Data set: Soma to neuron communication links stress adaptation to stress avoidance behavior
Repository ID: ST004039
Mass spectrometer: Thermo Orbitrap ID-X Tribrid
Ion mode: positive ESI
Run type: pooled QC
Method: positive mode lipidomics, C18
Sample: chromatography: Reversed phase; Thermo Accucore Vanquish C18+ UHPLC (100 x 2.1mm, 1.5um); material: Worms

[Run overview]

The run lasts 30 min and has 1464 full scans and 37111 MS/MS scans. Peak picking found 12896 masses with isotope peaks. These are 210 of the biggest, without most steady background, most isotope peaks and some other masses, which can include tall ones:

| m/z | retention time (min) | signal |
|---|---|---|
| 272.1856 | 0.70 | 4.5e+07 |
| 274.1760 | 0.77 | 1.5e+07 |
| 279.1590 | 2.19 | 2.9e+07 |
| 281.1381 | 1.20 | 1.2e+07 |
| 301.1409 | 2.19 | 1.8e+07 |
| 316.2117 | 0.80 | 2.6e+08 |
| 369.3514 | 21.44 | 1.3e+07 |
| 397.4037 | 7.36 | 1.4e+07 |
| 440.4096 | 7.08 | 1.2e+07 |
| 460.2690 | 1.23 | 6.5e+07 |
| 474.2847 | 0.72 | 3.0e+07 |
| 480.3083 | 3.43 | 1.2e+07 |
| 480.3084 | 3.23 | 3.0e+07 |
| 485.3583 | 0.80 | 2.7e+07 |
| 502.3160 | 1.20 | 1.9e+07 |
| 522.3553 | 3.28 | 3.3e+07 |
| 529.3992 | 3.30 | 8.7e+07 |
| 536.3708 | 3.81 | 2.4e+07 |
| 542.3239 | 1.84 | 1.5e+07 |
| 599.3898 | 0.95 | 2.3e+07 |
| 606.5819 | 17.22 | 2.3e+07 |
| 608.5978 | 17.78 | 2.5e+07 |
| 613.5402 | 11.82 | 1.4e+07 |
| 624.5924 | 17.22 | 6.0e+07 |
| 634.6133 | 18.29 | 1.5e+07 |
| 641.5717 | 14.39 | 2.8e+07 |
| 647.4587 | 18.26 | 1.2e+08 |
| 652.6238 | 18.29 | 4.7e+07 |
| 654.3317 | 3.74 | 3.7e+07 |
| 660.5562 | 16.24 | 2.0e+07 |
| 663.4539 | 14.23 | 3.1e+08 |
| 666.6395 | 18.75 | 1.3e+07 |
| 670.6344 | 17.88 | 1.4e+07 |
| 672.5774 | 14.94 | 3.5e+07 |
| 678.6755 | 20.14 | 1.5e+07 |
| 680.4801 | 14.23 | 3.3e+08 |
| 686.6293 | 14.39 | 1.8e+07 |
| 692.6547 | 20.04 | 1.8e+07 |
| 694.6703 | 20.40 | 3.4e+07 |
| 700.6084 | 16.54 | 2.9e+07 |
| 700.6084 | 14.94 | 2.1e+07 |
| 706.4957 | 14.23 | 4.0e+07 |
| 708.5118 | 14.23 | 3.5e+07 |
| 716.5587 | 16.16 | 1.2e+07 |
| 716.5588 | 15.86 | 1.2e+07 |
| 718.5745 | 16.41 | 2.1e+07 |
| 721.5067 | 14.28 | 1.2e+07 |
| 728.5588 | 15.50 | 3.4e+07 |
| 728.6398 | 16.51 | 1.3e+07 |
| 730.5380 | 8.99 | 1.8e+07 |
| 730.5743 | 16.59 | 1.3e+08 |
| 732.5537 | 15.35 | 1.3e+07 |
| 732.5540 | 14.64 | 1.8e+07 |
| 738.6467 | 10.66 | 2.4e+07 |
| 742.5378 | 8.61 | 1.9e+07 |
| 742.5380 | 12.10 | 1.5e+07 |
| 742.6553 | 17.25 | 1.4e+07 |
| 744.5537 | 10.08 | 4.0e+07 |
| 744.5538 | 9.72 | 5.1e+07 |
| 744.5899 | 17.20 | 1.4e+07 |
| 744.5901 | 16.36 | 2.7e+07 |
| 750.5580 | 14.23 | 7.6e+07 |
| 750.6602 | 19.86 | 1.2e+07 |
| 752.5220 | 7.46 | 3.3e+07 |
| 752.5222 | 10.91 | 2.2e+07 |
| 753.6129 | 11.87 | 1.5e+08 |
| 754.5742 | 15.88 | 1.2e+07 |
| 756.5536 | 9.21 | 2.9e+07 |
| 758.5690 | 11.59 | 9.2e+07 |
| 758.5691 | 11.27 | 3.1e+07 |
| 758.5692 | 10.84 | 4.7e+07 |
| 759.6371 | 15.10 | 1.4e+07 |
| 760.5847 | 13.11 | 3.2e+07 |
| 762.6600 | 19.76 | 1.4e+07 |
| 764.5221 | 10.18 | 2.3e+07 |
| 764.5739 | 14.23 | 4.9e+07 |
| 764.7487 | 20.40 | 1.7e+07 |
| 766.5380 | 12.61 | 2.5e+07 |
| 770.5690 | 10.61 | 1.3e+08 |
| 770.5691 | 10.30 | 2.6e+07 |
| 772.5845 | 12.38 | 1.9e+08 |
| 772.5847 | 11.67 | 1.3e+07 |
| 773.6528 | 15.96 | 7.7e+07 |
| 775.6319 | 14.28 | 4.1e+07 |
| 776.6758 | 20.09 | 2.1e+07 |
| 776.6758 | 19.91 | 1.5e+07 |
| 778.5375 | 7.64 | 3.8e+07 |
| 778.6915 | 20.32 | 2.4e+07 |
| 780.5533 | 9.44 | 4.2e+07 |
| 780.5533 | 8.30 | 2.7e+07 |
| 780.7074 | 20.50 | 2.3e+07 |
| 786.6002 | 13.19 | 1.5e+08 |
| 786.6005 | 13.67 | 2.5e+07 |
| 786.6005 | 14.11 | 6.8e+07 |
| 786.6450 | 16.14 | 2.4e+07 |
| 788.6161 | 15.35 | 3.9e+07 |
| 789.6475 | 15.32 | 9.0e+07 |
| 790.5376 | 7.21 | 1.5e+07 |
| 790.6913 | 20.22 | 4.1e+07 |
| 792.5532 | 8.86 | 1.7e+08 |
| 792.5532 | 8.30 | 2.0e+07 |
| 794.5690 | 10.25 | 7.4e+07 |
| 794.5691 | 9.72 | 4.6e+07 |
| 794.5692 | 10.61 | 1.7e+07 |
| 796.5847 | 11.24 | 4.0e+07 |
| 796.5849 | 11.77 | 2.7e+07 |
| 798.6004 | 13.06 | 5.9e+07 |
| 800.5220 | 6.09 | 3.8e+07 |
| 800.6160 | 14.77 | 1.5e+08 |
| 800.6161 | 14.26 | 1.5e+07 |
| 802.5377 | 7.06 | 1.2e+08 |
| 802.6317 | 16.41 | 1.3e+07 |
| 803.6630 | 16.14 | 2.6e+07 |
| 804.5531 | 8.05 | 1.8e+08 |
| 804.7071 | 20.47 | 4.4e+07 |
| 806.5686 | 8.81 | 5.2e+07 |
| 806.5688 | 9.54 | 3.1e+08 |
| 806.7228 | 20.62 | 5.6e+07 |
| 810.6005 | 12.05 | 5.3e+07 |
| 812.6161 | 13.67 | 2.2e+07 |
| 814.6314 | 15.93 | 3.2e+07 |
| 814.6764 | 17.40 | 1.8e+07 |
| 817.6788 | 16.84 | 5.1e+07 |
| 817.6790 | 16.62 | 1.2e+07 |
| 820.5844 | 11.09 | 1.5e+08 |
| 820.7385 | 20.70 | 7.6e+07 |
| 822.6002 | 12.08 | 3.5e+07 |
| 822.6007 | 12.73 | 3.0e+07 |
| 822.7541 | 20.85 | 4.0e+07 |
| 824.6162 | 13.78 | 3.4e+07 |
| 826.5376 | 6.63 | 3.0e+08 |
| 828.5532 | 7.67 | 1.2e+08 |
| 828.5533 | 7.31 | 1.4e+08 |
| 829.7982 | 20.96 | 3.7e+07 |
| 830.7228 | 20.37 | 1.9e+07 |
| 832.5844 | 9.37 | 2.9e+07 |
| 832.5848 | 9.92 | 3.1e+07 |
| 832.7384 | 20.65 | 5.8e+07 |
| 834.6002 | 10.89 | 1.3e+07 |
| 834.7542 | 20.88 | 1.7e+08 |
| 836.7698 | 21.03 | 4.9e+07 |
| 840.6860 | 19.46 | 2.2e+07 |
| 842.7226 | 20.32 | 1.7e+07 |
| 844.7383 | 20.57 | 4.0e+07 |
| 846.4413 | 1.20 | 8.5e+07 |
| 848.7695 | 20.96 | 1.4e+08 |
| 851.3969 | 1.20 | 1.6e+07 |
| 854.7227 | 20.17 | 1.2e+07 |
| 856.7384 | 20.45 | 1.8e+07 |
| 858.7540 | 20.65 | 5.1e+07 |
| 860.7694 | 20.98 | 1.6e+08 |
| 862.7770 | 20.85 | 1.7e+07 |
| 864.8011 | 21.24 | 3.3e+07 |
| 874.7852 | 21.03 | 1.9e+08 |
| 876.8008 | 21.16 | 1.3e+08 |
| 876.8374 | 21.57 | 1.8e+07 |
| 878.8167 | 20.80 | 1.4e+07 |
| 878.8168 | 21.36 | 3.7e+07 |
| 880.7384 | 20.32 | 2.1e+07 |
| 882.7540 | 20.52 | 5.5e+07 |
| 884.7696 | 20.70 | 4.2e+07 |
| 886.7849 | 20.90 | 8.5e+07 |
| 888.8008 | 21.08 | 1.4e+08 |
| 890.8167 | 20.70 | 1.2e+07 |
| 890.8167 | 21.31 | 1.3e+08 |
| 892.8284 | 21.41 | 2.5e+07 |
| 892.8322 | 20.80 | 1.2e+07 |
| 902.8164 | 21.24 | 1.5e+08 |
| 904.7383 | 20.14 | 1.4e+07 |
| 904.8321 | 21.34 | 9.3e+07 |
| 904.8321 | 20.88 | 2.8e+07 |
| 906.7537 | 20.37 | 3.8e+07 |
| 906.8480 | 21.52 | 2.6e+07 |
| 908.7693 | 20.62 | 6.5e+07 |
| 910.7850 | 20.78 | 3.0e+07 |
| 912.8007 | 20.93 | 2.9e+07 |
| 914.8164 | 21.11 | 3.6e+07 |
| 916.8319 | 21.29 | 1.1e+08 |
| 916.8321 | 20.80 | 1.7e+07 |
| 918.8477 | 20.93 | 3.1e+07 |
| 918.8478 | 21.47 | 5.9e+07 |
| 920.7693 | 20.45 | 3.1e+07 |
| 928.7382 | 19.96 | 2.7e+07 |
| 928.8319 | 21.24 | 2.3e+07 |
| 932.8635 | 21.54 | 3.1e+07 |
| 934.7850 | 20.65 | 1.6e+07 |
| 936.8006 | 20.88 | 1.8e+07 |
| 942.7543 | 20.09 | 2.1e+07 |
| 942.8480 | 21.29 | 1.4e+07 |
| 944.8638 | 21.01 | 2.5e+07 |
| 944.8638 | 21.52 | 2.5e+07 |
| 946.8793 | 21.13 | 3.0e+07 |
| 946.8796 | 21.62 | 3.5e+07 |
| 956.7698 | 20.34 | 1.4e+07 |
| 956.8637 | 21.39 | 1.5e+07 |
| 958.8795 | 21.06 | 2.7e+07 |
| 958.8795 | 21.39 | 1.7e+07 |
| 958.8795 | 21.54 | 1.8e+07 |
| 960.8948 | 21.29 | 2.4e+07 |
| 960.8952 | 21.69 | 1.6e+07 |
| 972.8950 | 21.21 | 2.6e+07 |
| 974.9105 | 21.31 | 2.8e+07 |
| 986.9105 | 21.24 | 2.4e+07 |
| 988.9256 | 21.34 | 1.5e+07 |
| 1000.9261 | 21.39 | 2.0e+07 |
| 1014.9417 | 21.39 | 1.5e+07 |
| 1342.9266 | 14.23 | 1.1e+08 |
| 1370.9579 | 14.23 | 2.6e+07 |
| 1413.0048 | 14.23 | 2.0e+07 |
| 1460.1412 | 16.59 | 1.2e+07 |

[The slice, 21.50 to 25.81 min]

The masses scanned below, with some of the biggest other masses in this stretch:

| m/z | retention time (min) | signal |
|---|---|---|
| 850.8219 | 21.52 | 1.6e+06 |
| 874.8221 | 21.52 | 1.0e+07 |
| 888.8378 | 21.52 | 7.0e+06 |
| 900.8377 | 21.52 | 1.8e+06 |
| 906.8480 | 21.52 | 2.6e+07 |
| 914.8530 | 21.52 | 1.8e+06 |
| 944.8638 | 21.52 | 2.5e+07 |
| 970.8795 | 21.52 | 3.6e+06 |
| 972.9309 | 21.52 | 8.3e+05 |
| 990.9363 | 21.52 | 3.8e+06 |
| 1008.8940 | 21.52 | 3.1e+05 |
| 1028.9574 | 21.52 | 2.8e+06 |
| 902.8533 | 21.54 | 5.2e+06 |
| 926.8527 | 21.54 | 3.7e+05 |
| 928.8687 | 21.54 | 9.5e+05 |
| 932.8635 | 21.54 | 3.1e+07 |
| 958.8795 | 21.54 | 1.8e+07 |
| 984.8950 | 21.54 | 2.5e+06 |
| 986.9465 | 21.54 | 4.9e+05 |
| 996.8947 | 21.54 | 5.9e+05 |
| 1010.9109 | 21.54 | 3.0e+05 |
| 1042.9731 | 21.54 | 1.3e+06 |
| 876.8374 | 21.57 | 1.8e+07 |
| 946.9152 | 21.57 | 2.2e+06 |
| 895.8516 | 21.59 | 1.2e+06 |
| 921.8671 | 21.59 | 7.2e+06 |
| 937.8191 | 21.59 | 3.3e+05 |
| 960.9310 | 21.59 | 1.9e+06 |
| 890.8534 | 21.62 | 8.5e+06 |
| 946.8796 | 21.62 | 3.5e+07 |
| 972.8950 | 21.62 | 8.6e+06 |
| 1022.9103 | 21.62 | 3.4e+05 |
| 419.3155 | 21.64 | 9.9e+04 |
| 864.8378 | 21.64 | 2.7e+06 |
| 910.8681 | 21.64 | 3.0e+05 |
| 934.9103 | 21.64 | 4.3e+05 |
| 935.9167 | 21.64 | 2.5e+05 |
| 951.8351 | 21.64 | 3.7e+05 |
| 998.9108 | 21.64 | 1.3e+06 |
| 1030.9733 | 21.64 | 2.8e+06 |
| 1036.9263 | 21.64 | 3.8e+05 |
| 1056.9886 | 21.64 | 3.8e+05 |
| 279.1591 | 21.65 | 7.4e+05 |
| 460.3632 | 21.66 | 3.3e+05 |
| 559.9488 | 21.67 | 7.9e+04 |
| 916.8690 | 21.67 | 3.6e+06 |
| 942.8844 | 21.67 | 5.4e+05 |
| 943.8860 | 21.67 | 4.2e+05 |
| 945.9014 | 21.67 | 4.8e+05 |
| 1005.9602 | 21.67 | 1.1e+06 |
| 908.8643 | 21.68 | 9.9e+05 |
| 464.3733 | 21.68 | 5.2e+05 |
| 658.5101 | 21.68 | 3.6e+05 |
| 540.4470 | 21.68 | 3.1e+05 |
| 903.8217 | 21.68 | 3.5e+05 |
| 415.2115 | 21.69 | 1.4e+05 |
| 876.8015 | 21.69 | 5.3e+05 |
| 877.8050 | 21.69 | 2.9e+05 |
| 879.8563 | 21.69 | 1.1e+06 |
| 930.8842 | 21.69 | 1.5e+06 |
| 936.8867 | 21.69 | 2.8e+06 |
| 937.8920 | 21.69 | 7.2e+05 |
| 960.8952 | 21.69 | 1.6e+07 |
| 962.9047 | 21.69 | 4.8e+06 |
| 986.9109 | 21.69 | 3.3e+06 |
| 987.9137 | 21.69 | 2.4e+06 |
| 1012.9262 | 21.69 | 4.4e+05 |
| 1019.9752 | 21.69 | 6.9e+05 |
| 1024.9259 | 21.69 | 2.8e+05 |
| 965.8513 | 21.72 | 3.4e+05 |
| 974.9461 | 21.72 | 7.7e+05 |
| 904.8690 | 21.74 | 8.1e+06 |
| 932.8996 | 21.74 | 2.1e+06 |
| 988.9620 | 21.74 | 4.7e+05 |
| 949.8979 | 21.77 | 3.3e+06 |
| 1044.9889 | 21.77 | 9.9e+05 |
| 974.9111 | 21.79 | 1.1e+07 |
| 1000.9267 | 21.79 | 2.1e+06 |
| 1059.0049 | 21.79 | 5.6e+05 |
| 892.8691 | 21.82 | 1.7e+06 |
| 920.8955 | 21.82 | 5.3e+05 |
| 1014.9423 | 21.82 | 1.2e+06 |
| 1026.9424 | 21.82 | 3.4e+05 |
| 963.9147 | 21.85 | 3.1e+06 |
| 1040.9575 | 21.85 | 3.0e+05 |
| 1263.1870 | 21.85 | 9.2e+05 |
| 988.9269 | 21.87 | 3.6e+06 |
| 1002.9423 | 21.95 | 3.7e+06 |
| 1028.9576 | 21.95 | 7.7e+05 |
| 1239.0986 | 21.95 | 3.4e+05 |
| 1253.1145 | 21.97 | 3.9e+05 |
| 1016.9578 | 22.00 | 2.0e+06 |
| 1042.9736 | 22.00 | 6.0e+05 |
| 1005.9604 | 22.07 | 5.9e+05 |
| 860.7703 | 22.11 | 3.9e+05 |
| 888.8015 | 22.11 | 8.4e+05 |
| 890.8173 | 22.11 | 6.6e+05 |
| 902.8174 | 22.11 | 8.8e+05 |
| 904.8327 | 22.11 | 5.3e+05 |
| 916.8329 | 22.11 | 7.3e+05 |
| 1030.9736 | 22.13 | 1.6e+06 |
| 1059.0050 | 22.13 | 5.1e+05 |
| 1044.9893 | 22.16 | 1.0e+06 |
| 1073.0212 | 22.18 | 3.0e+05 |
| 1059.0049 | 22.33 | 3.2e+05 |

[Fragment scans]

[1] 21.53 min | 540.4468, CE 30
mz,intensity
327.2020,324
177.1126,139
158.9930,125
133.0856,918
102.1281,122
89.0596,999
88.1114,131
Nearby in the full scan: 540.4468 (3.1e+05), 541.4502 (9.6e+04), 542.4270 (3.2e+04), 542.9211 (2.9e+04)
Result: Tentatively CCCCCCCCCCCCCCOCCOCCOCCOCCOCCOCCOCCO or a related isomer (C28H58O8, [M+NH4]+). (p = 0.59) Likely class: Organooxygen compounds.

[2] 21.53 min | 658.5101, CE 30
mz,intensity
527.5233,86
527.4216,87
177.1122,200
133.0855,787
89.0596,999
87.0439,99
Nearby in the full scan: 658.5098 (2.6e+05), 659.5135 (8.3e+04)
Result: C33H72NO11+; most likely C33H68O11 as [M+NH4]+. No structure assigned. (p = 0.78). Likely class: Organooxygen compounds.
Chance of each structure for C33H68O11 [M+NH4]+: 0.23 C13-Alcohol-10-ethoxylate, CCCCCCCCCCCCCOCCOCCOCCOCCOCCOCCOCCOCCOCCOCCO; 0.20 CCCCCCCCCCCC(C)OCCOCCOCCOCCOCCOCCOCCOCCOCCOCCO; 0.05 CC(C)CCCCCCCCCCOCCOCCOCCOCCOCCOCCOCCOCCOCCOCCO; 0.52 none of these
Peak assignments: m/z 87.0439 C4H7O2+; m/z 89.0596 C4H9O2+; m/z 133.0855 C6H13O3+; m/z 177.1122 C8H17O4+

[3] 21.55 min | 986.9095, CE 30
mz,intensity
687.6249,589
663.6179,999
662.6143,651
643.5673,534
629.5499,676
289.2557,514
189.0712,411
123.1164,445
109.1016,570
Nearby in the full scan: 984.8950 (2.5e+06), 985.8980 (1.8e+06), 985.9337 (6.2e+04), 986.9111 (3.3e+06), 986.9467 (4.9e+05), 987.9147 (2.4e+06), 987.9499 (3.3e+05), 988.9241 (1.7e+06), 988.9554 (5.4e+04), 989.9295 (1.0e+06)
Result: Best ion formula, uncertain: C63H120NO6+.

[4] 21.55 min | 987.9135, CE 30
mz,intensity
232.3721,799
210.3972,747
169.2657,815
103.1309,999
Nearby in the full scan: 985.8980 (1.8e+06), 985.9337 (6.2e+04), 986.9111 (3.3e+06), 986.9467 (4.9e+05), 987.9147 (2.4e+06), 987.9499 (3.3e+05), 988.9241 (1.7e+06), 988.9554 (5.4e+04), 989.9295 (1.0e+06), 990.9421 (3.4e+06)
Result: The ion is C63H120NO6+. What was isolated is the M+1 isotope of that ion.

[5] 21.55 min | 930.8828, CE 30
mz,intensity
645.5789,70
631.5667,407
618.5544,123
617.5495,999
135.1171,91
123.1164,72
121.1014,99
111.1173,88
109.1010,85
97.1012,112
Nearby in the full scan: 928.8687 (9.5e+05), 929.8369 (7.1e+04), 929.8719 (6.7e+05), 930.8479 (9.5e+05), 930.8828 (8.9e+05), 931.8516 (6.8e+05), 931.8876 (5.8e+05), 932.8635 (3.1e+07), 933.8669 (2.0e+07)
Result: Best ion formula, uncertain: C60H116NO5+. (p = 0.58) The spectrum may be mixed.
Peak assignments: m/z 97.1012 C7H13+; m/z 109.1010 C8H13+; m/z 111.1173 C8H15+; m/z 121.1014 C9H13+; m/z 123.1164 C9H15+; m/z 135.1171 C10H15+; m/z 617.5495 C40H73O4+; m/z 631.5667 C41H75O4+; m/z 645.5789 C42H77O4+

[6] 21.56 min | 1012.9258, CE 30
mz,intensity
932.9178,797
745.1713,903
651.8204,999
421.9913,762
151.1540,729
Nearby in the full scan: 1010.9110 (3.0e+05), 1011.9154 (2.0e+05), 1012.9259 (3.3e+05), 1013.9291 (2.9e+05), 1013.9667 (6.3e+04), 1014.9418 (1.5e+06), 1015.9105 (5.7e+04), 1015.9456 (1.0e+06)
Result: Best ion formula, uncertain: C65H122NO6+. Some main peaks are unassigned, so the spectrum may be mixed.

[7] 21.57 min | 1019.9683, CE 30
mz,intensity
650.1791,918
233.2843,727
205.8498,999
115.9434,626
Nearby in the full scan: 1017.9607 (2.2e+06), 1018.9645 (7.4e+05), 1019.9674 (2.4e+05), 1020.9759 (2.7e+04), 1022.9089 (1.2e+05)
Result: Best ion formula, uncertain: C64H127N2O6+. This ion alone may not settle the call. Some main peaks are unassigned, so the spectrum may be mixed.

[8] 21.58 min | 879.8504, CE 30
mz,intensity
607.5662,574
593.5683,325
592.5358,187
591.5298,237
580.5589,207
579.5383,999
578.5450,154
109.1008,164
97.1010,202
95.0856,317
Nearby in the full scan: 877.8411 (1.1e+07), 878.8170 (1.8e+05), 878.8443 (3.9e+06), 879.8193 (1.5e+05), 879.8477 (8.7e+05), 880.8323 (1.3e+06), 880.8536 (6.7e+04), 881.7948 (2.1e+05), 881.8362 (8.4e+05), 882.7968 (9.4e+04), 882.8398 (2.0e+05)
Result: Best ion formula, uncertain: C55H111N2O5+. This ion alone may not settle the call.

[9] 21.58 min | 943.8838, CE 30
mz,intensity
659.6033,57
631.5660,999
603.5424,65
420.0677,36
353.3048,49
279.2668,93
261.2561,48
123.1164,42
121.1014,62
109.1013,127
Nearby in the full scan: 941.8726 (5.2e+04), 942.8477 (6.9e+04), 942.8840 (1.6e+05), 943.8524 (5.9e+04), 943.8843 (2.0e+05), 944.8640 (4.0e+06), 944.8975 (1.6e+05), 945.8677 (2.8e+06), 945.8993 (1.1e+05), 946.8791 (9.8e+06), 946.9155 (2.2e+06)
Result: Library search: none. Formula: undetermined. Fragments with one fitting formula: 121.1014 C9H13+, 109.1013 C8H13+.

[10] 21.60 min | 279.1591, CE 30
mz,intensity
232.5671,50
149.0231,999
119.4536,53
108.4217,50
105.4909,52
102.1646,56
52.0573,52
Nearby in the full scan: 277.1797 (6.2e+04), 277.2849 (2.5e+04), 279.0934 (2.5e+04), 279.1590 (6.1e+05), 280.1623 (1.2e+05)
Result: C16H23O4+; most likely C16H22O4 as [M+H]+. No structure assigned. (p = 0.75). Likely class: Benzene and substituted derivatives. This scan alone may not settle the call.
Chance of each structure for C16H22O4 [M+H]+: 0.29 Dibutyl phthalate, CCCCOC(=O)c1ccccc1C(=O)OCCCC; 0.13 Diisobutyl phthalate, CC(C)COC(=O)c1ccccc1C(=O)OCC(C)C; 0.58 none of these
Peak assignments: m/z 149.0231 C8H5O3+

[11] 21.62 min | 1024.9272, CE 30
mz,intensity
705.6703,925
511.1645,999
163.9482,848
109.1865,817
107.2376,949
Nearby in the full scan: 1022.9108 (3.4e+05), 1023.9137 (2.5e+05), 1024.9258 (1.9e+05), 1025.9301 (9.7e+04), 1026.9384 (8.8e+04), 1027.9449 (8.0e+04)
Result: The ion is C66H122NO6+. This scan alone may not settle the call. Some main peaks are unassigned, so the spectrum may be mixed.

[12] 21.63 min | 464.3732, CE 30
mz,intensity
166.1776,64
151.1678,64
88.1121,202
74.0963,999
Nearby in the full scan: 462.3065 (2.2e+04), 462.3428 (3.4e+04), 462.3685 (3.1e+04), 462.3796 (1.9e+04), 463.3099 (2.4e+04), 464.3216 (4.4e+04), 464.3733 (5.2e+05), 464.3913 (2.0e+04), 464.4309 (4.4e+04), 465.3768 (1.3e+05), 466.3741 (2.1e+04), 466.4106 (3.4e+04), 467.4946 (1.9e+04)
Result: The ion is C28H50NO4+. (p = 0.92).
Peak assignments: m/z 74.0963 C4H12N+; m/z 88.1121 C5H14N+

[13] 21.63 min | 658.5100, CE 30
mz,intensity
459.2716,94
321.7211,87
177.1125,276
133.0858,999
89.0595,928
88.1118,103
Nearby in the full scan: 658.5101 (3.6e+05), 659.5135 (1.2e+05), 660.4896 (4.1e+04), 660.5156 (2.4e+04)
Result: C33H72NO11+; most likely C33H68O11 as [M+NH4]+. No structure assigned. (p = 0.78). Likely class: Organooxygen compounds.
Chance of each structure for C33H68O11 [M+NH4]+: 0.23 C13-Alcohol-10-ethoxylate, CCCCCCCCCCCCCOCCOCCOCCOCCOCCOCCOCCOCCOCCOCCO; 0.20 CCCCCCCCCCCC(C)OCCOCCOCCOCCOCCOCCOCCOCCOCCOCCO; 0.05 CC(C)CCCCCCCCCCOCCOCCOCCOCCOCCOCCOCCOCCOCCOCCO; 0.52 none of these
Peak assignments: m/z 89.0595 C4H9O2+; m/z 133.0858 C6H13O3+; m/z 177.1125 C8H17O4+

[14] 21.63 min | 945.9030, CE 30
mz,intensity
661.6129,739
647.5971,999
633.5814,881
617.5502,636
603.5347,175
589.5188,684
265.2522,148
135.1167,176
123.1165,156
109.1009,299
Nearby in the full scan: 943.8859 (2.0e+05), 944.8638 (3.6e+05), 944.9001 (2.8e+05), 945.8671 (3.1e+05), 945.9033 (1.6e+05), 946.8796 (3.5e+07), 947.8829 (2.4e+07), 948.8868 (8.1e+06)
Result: Best ion formula, uncertain: C61H118NO5+. The spectrum may be mixed.

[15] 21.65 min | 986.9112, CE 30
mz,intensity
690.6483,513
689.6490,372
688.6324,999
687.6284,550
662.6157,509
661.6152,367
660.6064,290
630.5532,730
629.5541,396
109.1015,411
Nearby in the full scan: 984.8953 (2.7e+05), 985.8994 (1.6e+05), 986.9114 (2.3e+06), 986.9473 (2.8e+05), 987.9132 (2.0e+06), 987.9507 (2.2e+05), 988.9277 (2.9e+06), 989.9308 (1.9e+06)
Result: The ion is C63H120NO6+.

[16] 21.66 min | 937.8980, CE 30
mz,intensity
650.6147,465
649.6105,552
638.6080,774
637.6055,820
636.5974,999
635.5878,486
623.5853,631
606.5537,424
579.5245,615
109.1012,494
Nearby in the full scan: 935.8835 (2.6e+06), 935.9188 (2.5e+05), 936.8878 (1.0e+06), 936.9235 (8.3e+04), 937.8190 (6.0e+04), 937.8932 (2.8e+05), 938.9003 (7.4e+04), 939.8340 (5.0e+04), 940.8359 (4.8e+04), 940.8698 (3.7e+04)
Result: The ion is C59H118NO6+. What was isolated is the M+1 isotope of that ion.

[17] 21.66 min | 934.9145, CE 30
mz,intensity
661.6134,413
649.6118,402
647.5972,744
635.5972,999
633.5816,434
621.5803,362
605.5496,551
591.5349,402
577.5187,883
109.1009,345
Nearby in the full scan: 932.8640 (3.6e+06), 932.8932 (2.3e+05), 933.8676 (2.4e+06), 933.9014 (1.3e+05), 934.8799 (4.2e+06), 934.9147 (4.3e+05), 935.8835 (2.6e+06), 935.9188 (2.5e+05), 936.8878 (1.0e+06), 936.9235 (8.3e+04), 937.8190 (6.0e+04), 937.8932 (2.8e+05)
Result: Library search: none. Formula: undetermined. Fragments with one fitting formula: 109.1009 C8H13+. The spectrum may be mixed.

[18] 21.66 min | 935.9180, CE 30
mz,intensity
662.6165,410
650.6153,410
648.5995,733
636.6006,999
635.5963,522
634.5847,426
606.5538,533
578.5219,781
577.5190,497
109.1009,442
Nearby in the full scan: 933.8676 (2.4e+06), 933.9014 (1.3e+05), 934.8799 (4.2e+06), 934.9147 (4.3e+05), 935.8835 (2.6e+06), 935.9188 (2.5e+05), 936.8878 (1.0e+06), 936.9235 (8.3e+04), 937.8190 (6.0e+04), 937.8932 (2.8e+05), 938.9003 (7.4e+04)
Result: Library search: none. Formula: undetermined. Fragments with one fitting formula: 109.1009 C8H13+. The spectrum may be mixed.

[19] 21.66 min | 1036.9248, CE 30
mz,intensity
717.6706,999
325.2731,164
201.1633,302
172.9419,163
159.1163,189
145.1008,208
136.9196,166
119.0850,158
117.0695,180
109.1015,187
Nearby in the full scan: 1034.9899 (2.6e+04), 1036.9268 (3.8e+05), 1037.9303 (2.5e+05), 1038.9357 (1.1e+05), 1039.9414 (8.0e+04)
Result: Best ion formula, uncertain: C67H122NO6+. This scan alone may not settle the call.

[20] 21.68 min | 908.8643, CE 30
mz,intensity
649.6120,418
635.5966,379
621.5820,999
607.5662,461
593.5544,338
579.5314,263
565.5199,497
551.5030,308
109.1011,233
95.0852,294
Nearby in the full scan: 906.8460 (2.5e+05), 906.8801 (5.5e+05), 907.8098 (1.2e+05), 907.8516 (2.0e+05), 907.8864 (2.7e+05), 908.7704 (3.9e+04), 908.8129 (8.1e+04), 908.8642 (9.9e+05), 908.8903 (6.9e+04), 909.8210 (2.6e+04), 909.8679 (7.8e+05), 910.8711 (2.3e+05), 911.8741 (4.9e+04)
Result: Level 3: TG 54:0 | C57H110O6 | [M+NH4]+.
Peak assignments: m/z 95.0852 C7H11+; m/z 109.1011 C8H13+; m/z 551.5030 C35H67O4+; m/z 607.5662 C39H75O4+; m/z 621.5820 C40H77O4+; m/z 635.5966 C41H79O4+; m/z 649.6120 C42H81O4+

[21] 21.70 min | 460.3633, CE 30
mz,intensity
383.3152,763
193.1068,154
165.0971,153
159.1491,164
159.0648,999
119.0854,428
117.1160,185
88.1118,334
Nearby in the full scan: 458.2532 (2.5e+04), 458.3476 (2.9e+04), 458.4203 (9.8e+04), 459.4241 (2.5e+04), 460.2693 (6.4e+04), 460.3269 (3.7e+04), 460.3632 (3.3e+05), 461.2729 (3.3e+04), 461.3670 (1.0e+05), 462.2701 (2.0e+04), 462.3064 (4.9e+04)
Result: The ion is C25H50NO6+. (p = 0.99). Likely class: Glycerolipids.
Peak assignments: m/z 119.0854 C9H11+; m/z 159.0648 C7H11O4+; m/z 193.1068 C8H17O5+; m/z 383.3152 C23H43O4+

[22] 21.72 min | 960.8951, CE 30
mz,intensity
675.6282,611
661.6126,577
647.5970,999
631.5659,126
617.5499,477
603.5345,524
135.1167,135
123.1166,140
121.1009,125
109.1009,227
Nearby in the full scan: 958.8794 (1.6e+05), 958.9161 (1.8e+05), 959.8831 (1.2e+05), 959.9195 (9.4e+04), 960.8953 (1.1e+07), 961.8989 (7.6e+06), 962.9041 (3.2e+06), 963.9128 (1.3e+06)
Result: [M+NH4]+ of TG 58:2, C61H114O6 (rule-based lipid annotation).
Peak assignments: m/z 109.1009 C8H13+; m/z 121.1009 C9H13+; m/z 123.1166 C9H15+; m/z 135.1167 C10H15+; m/z 603.5345 C39H71O4+; m/z 617.5499 C40H73O4+; m/z 631.5659 C41H75O4+; m/z 647.5970 C42H79O4+; m/z 661.6126 C43H81O4+; m/z 675.6282 C44H83O4+

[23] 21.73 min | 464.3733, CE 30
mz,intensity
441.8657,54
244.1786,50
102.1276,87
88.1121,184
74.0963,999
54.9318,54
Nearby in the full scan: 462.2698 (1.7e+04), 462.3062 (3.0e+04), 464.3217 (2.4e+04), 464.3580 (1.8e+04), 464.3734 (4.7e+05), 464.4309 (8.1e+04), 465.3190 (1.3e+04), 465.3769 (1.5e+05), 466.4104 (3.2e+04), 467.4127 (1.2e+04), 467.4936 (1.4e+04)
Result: The ion is C28H50NO4+. (p = 0.98).
Peak assignments: m/z 74.0963 C4H12N+; m/z 88.1121 C5H14N+; m/z 102.1276 C6H16N+

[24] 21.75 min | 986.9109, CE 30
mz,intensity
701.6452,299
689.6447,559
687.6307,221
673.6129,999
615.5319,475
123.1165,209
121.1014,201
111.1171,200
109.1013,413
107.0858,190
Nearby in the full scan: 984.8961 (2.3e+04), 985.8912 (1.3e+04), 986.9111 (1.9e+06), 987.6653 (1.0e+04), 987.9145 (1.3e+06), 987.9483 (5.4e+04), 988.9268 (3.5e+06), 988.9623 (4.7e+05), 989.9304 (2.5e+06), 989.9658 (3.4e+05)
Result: triacylglycerol; TG 60:3; C63H116O6; [M+NH4]+.
Peak assignments: m/z 107.0858 C8H11+; m/z 109.1013 C8H13+; m/z 111.1171 C8H15+; m/z 121.1014 C9H13+; m/z 123.1165 C9H15+; m/z 615.5319 C40H71O4+; m/z 673.6129 C44H81O4+; m/z 689.6447 C45H85O4+

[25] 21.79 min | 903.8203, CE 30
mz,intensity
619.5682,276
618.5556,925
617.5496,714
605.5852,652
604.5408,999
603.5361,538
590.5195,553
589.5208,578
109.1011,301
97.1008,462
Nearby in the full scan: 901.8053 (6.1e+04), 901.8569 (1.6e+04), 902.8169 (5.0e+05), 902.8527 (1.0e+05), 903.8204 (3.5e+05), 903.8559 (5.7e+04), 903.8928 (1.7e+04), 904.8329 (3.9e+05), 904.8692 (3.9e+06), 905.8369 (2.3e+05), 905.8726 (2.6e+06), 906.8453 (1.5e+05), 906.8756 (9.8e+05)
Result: Best ion formula, uncertain: C57H108NO6+.

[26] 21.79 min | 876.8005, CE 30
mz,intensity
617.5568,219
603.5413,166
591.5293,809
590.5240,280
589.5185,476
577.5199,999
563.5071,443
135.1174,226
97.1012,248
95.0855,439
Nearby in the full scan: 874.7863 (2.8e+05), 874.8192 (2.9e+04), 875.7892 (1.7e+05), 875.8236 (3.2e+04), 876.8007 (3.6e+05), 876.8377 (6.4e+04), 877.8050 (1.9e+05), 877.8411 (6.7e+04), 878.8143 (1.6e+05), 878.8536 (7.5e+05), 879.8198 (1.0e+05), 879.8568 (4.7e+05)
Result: The ion is C55H106NO6+.

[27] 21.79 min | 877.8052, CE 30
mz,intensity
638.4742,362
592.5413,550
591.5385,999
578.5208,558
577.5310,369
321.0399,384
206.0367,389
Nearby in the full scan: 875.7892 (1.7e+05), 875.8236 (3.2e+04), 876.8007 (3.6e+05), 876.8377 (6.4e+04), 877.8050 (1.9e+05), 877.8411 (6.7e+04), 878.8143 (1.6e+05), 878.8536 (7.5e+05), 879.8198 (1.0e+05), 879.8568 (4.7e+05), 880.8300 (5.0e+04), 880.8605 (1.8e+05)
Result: The ion is C55H106NO6+. What was isolated is the M+1 isotope of that ion.

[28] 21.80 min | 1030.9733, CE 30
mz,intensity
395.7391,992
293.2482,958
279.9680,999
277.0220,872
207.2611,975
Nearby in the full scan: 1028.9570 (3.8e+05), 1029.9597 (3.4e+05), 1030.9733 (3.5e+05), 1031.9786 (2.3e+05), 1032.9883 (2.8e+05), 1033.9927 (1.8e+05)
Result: Best ion formula, uncertain: C66H128NO6+. Some main peaks are unassigned, so the spectrum may be mixed.

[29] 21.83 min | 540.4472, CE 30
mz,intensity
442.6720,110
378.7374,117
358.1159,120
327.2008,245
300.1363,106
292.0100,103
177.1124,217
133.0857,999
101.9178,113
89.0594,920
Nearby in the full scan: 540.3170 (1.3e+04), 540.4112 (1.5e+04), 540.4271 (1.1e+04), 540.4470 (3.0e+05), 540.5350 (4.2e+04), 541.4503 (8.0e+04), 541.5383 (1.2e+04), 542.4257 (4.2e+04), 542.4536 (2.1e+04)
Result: Tentatively CCCCCCCCCCCCCCOCCOCCOCCOCCOCCOCCOCCO or a related isomer (C28H58O8, [M+NH4]+). (p = 0.58). Likely class: Organooxygen compounds.
Peak assignments: m/z 327.2008 C14H31O8+

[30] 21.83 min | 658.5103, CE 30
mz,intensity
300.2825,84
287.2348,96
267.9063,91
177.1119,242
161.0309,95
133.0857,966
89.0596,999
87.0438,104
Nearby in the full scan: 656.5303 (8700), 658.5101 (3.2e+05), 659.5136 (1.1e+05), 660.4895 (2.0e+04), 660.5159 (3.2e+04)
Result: C33H72NO11+; most likely C33H68O11 as [M+NH4]+. No structure assigned. (p = 0.77). Likely class: Organooxygen compounds.
Chance of each structure for C33H68O11 [M+NH4]+: 0.23 C13-Alcohol-10-ethoxylate, CCCCCCCCCCCCCOCCOCCOCCOCCOCCOCCOCCOCCOCCOCCO; 0.20 CCCCCCCCCCCC(C)OCCOCCOCCOCCOCCOCCOCCOCCOCCOCCO; 0.05 CC(C)CCCCCCCCCCOCCOCCOCCOCCOCCOCCOCCOCCOCCOCCO; 0.52 none of these
Peak assignments: m/z 87.0438 C4H7O2+; m/z 89.0596 C4H9O2+; m/z 133.0857 C6H13O3+; m/z 177.1119 C8H17O4+

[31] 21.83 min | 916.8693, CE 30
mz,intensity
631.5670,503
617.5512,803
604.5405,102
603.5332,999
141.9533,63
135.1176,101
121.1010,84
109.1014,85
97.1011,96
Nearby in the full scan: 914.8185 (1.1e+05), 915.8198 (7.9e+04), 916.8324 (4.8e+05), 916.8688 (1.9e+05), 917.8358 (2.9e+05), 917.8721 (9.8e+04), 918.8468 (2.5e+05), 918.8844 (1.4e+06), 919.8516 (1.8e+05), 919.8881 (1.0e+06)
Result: C59H114NO5+; most likely C59H110O5 as [M+NH4]+. No structure assigned. The spectrum may be mixed.

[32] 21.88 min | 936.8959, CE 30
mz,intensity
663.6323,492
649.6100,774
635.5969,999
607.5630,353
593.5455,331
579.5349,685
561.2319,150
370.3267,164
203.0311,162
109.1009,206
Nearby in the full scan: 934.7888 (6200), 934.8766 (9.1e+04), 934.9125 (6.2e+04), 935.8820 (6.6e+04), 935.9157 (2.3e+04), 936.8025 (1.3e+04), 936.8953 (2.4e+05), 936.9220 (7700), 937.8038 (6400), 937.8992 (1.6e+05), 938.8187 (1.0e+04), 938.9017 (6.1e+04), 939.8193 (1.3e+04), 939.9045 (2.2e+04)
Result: Level 3: TG 56:0 | C59H114O6 | [M+NH4]+.
Peak assignments: m/z 109.1009 C8H13+; m/z 579.5349 C37H71O4+; m/z 635.5969 C41H79O4+; m/z 649.6100 C42H81O4+

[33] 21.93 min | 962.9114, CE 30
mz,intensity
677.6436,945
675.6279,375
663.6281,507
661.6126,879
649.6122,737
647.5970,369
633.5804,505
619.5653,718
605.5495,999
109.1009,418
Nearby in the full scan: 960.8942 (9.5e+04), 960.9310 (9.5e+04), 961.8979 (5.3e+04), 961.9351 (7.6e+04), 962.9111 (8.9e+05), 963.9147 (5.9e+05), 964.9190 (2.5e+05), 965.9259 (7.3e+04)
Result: [M+NH4]+ of TG 58:1, C61H116O6 (rule-based lipid annotation).
Peak assignments: m/z 109.1009 C8H13+; m/z 605.5495 C39H73O4+; m/z 619.5653 C40H75O4+; m/z 633.5804 C41H77O4+; m/z 647.5970 C42H79O4+; m/z 649.6122 C42H81O4+; m/z 661.6126 C43H81O4+; m/z 663.6281 C43H83O4+; m/z 675.6279 C44H83O4+; m/z 677.6436 C44H85O4+

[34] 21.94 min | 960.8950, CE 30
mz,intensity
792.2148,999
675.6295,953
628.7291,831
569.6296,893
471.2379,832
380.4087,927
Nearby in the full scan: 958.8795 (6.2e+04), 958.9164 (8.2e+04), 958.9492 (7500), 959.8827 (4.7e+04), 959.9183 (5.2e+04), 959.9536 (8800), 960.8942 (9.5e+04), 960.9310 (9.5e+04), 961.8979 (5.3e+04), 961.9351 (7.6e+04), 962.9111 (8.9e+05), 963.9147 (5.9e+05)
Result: Best ion formula, uncertain: C61H118NO6+. The spectrum may be mixed.

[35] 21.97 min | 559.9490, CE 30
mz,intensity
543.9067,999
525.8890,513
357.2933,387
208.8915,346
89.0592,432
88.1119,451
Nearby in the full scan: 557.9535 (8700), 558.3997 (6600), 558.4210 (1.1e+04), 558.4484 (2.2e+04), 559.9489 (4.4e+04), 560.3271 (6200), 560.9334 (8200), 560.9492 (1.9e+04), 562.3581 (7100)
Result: Likely inorganic or metal-containing ion. (p = 0.80)

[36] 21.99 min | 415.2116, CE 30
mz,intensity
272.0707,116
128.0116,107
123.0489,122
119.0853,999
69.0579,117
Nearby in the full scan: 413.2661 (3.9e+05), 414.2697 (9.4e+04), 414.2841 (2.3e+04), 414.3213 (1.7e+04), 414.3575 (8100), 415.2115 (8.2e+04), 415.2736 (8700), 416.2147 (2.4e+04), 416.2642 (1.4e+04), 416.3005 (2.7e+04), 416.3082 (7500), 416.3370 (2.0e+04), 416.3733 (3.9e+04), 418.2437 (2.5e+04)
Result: Best ion formula, uncertain: C24H31O6+. This scan alone may not settle the call. (p = 0.83).
Chance of each structure: 0.27 Schizandrin, COc1cc2c(c(OC)c1OC)-c1c(cc(OC)c(OC)c1OC)CC(C)(O)C(C)C2 as [M+H-H2O]+; 0.03 Dimethyldibenzylidene sorbitol, Cc1ccc(C2OC3COC(c4ccc(C)c(C)c4)OC3C(C(O)CO)O2)cc1C as [M+H]+; 0.70 none of these
Peak assignments: m/z 119.0853 C9H11+

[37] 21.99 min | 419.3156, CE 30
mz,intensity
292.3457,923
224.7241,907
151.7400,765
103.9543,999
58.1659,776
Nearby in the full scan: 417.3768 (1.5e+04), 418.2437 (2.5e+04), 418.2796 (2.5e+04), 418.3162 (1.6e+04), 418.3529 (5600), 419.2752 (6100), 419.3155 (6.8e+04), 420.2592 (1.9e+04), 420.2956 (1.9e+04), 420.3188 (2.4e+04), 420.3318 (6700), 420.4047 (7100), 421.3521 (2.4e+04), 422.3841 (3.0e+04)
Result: The ion is C26H43O4+. This scan alone may not settle the call. Some main peaks are unassigned, so the spectrum may be mixed.

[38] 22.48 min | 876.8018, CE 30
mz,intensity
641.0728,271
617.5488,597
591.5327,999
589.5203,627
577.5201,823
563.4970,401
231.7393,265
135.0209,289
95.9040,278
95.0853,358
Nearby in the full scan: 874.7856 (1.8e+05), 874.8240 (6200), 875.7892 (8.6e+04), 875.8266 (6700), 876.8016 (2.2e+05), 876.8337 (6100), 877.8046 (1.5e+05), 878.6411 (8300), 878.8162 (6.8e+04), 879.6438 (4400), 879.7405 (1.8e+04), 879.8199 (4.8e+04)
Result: [M+NH4]+ of TG 52:2, C55H102O6 (rule-based lipid annotation). Only the total of carbons and double bonds is known.
Peak assignments: m/z 95.0853 C7H11+; m/z 591.5327 C38H71O4+; m/z 617.5488 C40H73O4+

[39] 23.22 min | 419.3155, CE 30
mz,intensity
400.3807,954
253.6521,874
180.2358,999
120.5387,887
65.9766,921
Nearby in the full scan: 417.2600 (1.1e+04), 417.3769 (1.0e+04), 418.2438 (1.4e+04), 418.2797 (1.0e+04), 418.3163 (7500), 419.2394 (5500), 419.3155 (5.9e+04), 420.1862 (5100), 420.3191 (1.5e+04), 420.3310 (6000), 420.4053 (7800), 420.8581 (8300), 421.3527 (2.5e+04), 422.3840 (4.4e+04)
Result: The ion is C26H43O4+. This scan alone may not settle the call. Some main peaks are unassigned, so the spectrum may be mixed.

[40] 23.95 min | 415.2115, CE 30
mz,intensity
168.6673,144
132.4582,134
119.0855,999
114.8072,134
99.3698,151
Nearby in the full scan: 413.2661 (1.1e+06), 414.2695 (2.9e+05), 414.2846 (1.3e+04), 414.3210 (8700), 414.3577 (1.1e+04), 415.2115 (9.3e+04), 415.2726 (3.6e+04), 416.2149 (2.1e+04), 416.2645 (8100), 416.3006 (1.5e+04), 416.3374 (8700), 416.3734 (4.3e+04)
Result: The ion is C24H31O6+. This scan alone may not settle the call. (p = 0.93).
Peak assignments: m/z 119.0855 C9H11+

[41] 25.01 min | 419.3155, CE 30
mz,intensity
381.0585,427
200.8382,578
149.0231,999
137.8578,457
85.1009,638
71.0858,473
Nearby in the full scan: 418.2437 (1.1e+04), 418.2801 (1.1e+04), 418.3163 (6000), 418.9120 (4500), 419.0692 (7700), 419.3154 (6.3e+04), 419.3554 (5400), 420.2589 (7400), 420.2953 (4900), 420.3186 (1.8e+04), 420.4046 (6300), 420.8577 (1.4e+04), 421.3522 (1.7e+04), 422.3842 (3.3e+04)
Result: The ion is C26H43O4+. (p = 0.96). Likely class: Benzene and substituted derivatives.
Chance of each structure for C26H42O4 [M+H]+: 0.08 Octyl decyl phthalate, CCCCCCCCCCOC(=O)c1ccccc1C(=O)OCCCCCCCC; 0.06 Diisononyl phthalate, CC(C)CCCCCCOC(=O)c1ccccc1C(=O)OCCCCCCC(C)C; 0.03 Maxacalcitol, C=C1C(=CC=C2CCCC3(C)C2CCC3C(C)OCCC(C)(C)O)CC(O)CC1O; 0.83 none of these
Peak assignments: m/z 71.0858 C5H11+; m/z 85.1009 C6H13+; m/z 149.0231 C8H5O3+

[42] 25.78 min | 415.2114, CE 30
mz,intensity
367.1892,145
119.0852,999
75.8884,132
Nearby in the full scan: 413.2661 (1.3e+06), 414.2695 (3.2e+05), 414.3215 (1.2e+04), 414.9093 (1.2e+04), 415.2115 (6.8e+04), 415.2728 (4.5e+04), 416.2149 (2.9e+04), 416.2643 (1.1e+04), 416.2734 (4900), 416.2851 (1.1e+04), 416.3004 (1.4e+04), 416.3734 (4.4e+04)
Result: The ion is C24H31O6+. (p = 0.96).
Chance of each structure: 0.26 Schizandrin, COc1cc2c(c(OC)c1OC)-c1c(cc(OC)c(OC)c1OC)CC(C)(O)C(C)C2 as [M+H-H2O]+; 0.05 Dimethyldibenzylidene sorbitol, Cc1ccc(C2OC3COC(c4ccc(C)c(C)c4)OC3C(C(O)CO)O2)cc1C as [M+H]+; 0.69 none of these
Peak assignments: m/z 119.0852 C9H11+; m/z 367.1892 C23H27O4+

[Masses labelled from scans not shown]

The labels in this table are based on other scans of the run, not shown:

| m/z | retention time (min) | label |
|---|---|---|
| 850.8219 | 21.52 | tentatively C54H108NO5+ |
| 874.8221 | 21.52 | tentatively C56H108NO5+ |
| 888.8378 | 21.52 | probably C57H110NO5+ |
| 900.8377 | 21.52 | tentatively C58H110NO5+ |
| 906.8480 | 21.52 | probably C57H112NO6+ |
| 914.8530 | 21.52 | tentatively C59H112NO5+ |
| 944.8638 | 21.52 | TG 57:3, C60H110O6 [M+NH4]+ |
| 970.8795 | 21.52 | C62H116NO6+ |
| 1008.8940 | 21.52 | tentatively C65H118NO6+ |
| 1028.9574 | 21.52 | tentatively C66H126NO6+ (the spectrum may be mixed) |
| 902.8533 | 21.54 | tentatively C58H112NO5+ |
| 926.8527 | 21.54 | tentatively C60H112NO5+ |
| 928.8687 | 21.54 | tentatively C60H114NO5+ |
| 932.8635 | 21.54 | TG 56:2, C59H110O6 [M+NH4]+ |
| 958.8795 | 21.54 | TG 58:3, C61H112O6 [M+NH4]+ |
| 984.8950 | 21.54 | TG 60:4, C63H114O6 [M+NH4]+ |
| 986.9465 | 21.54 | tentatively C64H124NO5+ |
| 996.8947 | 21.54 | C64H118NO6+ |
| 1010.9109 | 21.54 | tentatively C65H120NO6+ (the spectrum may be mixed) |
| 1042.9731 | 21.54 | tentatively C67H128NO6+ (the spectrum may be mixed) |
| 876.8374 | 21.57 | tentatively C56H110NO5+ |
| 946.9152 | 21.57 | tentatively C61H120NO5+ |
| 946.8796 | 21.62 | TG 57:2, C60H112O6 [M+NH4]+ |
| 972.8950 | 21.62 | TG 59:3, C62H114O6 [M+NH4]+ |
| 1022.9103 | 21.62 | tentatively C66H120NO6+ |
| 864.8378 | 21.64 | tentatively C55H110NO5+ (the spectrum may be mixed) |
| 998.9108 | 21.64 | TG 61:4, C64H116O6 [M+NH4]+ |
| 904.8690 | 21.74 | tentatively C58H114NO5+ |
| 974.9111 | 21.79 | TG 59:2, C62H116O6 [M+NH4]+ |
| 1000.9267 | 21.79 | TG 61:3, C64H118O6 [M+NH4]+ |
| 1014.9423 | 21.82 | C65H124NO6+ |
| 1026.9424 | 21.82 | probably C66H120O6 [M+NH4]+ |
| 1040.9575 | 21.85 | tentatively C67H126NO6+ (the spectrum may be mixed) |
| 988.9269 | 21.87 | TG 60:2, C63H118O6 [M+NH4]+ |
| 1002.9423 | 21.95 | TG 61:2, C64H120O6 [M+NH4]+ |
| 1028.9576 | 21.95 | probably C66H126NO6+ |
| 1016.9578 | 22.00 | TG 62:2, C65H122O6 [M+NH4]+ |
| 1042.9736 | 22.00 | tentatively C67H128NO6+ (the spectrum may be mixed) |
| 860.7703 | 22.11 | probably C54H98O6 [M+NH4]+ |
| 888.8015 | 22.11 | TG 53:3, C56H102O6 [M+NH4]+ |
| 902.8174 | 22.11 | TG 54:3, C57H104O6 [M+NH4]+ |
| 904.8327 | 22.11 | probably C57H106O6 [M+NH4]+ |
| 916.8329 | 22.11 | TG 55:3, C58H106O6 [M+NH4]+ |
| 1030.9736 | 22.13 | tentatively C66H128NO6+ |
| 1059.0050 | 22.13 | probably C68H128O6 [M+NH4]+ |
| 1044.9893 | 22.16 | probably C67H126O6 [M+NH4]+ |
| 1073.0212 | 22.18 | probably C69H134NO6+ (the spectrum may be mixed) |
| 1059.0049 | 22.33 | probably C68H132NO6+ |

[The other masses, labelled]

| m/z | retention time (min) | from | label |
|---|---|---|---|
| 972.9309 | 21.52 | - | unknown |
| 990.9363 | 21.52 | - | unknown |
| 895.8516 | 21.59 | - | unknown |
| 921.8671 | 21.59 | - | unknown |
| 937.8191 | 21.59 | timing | probably [M+Na]+ of the molecule that gives 932.8635 (TG 56:2) |
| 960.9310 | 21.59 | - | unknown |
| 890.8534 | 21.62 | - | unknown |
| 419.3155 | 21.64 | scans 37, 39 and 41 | probably C26H43O4+ (the spectrum may be mixed) |
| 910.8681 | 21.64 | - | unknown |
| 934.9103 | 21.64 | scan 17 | unknown |
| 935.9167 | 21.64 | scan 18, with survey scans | probably an isotope peak of 934.9103 |
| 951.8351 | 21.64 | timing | probably [M+Na]+ of the molecule that gives 946.8796 (TG 57:2) |
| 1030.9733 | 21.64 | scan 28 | tentatively C66H128NO6+ (the spectrum may be mixed) |
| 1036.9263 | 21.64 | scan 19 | tentatively C67H122NO6+ |
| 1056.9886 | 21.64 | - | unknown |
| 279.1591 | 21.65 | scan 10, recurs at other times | probably C16H22O4 [M+H]+ (perhaps background, or a peak's tail) |
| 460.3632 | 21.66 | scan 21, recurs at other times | C25H50NO6+ (perhaps background, or a peak's tail) |
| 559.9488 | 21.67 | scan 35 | probably an inorganic or metal-containing ion |
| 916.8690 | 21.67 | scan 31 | probably C59H110O5 [M+NH4]+ (the spectrum may be mixed) |
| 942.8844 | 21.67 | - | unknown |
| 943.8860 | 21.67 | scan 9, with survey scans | probably an isotope peak of 942.8844 |
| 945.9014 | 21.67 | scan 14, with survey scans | probably an isotope peak of 944.8999 |
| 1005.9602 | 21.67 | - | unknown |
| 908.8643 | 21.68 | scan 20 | TG 54:0, C57H110O6 [M+NH4]+ |
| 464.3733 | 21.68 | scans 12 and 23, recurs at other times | C28H50NO4+ (perhaps background, or a peak's tail) |
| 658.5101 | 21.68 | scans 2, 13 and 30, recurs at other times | probably C33H68O11 [M+NH4]+ (perhaps background, or a peak's tail) |
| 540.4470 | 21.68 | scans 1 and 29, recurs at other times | tentatively CCCCCCCCCCCCCCOCCOCCOCCOCCOCCOCCOCCO or an isomer, C28H58O8 [M+NH4]+, usually a lab contaminant (perhaps background, or a peak's tail) |
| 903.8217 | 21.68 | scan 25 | perhaps an isotope peak of C57H108NO6+ |
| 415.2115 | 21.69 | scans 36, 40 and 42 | tentatively C24H31O6+ |
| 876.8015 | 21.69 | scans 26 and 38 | TG 52:2, C55H102O6 [M+NH4]+ |
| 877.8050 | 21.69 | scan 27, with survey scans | probably an isotope peak of 876.8015 |
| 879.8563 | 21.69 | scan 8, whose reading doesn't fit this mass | unknown |
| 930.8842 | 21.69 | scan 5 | tentatively C60H116NO5+ (the spectrum may be mixed) |
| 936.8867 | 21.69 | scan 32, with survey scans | probably an isotope peak of 934.8790, and not the ion that its scan alone suggests |
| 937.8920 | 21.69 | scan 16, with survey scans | probably an isotope peak of 934.8790 |
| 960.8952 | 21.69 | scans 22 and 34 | TG 58:2, C61H114O6 [M+NH4]+ |
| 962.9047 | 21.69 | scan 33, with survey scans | probably an isotope peak of 960.8952, and not the ion that its scan alone suggests |
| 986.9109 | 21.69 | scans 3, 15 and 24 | TG 60:3, C63H116O6 [M+NH4]+ |
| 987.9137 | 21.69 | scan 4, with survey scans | probably an isotope peak of 986.9109 |
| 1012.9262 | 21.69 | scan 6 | tentatively C65H122NO6+ (the spectrum may be mixed) |
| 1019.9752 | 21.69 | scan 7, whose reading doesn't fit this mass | unknown |
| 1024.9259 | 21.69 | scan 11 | probably C66H122NO6+ (the spectrum may be mixed) |
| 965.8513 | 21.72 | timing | probably [M+Na]+ of the molecule that gives 960.8952 (TG 58:2) |
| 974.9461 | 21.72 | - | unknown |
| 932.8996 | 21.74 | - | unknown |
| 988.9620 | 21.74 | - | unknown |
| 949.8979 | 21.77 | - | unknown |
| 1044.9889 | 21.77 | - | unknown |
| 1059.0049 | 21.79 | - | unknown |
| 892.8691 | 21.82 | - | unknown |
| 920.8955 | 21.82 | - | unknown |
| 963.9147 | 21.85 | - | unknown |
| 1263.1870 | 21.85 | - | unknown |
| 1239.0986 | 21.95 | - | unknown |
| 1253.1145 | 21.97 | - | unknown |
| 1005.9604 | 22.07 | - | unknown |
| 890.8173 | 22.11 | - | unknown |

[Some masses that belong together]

- At 21.54 min, 2 masses probably come from one molecule, TG 56:2 (C59H110O6): 932.8635 [M+NH4]+ and 937.8191 [M+Na]+.
- At 21.62 min, 2 masses probably come from one molecule, TG 57:2 (C60H112O6): 946.8796 [M+NH4]+ and 951.8351 [M+Na]+.
- At 21.69 min, 2 masses probably come from one molecule, TG 58:2 (C61H114O6): 960.8952 [M+NH4]+ and 965.8513 [M+Na]+.